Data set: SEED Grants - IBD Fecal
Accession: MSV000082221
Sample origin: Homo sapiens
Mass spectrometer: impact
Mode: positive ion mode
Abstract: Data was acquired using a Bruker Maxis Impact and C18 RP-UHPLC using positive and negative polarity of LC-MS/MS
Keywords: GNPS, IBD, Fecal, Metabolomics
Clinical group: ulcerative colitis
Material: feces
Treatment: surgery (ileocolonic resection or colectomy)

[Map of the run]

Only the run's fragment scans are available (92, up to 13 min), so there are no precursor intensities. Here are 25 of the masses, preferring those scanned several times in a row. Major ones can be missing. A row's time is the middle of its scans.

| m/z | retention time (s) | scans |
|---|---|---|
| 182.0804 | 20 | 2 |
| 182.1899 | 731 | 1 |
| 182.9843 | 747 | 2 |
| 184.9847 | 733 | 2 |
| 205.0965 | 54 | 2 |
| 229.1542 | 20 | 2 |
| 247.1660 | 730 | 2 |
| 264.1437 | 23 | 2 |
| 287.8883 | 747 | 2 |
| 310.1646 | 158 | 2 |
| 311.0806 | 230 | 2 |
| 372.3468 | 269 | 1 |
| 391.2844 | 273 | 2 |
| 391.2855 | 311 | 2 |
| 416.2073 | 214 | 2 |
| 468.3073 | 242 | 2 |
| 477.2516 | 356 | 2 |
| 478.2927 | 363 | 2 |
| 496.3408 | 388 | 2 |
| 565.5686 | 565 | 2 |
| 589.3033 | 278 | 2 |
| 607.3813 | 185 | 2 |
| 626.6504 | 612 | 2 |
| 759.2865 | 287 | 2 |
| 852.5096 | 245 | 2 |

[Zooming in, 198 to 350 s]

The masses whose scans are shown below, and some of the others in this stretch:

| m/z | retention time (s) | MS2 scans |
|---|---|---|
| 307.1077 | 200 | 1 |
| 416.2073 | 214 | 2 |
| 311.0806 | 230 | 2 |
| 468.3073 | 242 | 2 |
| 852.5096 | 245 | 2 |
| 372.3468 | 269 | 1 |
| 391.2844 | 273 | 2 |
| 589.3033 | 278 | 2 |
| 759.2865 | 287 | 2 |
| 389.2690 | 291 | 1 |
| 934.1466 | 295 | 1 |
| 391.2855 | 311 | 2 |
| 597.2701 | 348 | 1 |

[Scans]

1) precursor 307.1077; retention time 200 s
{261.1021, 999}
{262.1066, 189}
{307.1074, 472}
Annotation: C18H15N2O3+; most likely C18H14N2O3 as [M+H]+. No structure assigned.
Peak assignments:
307.1074 precursor
261.1021 C17H13N2O+ (loss of CH2O2)

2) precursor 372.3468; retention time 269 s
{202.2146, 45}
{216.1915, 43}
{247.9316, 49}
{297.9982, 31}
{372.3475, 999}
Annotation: Ion formula probably C22H46NO3+.

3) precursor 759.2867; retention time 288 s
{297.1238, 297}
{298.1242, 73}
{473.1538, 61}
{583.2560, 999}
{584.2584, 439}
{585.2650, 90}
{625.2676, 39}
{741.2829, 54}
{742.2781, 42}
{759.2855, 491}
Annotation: C39H43N4O12+; most likely C39H42N4O12 as [M+H]+. No structure assigned. Class: Tetrapyrroles and derivatives.
Peak assignments:
759.2855 precursor
473.1538 C23H25N2O9+
297.1238 C17H17N2O3+

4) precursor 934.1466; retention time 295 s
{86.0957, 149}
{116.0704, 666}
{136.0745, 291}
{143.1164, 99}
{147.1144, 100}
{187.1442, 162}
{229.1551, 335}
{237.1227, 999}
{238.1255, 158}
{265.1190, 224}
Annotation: Small ions: 116.0704 C5H10NO2+, 86.0957 C5H12N+.

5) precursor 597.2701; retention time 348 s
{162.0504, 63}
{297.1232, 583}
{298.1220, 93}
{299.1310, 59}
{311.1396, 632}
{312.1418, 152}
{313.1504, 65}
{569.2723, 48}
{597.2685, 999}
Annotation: C34H37N4O6+; most likely C34H36N4O6 as [M+H]+. No structure assigned. Class: Tetrapyrroles and derivatives.
Peak assignments:
597.2685 precursor
569.2723 C33H37N4O5+ (loss of CO)
313.1504 C13H21N4O5+
298.1220 C21H16NO+
297.1232 C17H17N2O3+
162.0504 C4H8N3O4+
Ranked candidates for C34H36N4O6 [M+H]+:
C=CC1=C(C)C(C=c2[nH]c(=Cc3[nH]c(C=C4NC(=O)C(C)=C4C=C)c(C)c3CCC(=O)OC)c(CCC(=O)O)c2C)=NC1=O (in silico): 0.07
C=CC1=C(C)C(C=c2[nH]c(=Cc3[nH]c(C=C4NC(=O)C(C)=C4C=C)c(C)c3CCC(=O)O)c(CCC(=O)OC)c2C)=NC1=O (in silico): 0.05
something else: 0.88

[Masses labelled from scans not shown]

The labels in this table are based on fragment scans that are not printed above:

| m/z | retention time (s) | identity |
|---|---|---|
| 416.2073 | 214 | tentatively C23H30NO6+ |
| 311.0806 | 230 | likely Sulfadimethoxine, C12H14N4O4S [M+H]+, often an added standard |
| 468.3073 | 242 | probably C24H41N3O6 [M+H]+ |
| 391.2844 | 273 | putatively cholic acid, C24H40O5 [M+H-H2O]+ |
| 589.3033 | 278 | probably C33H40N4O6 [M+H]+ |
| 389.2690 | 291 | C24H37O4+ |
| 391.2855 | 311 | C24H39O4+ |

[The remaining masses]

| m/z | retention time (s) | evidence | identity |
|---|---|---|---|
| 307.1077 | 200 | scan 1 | probably C18H14N2O3 [M+H]+ |
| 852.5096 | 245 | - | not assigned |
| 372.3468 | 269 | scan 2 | tentatively C22H46NO3+ |
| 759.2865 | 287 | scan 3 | probably C39H42N4O12 [M+H]+ |
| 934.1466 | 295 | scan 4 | not assigned |
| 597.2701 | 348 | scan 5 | probably C34H36N4O6 [M+H]+ |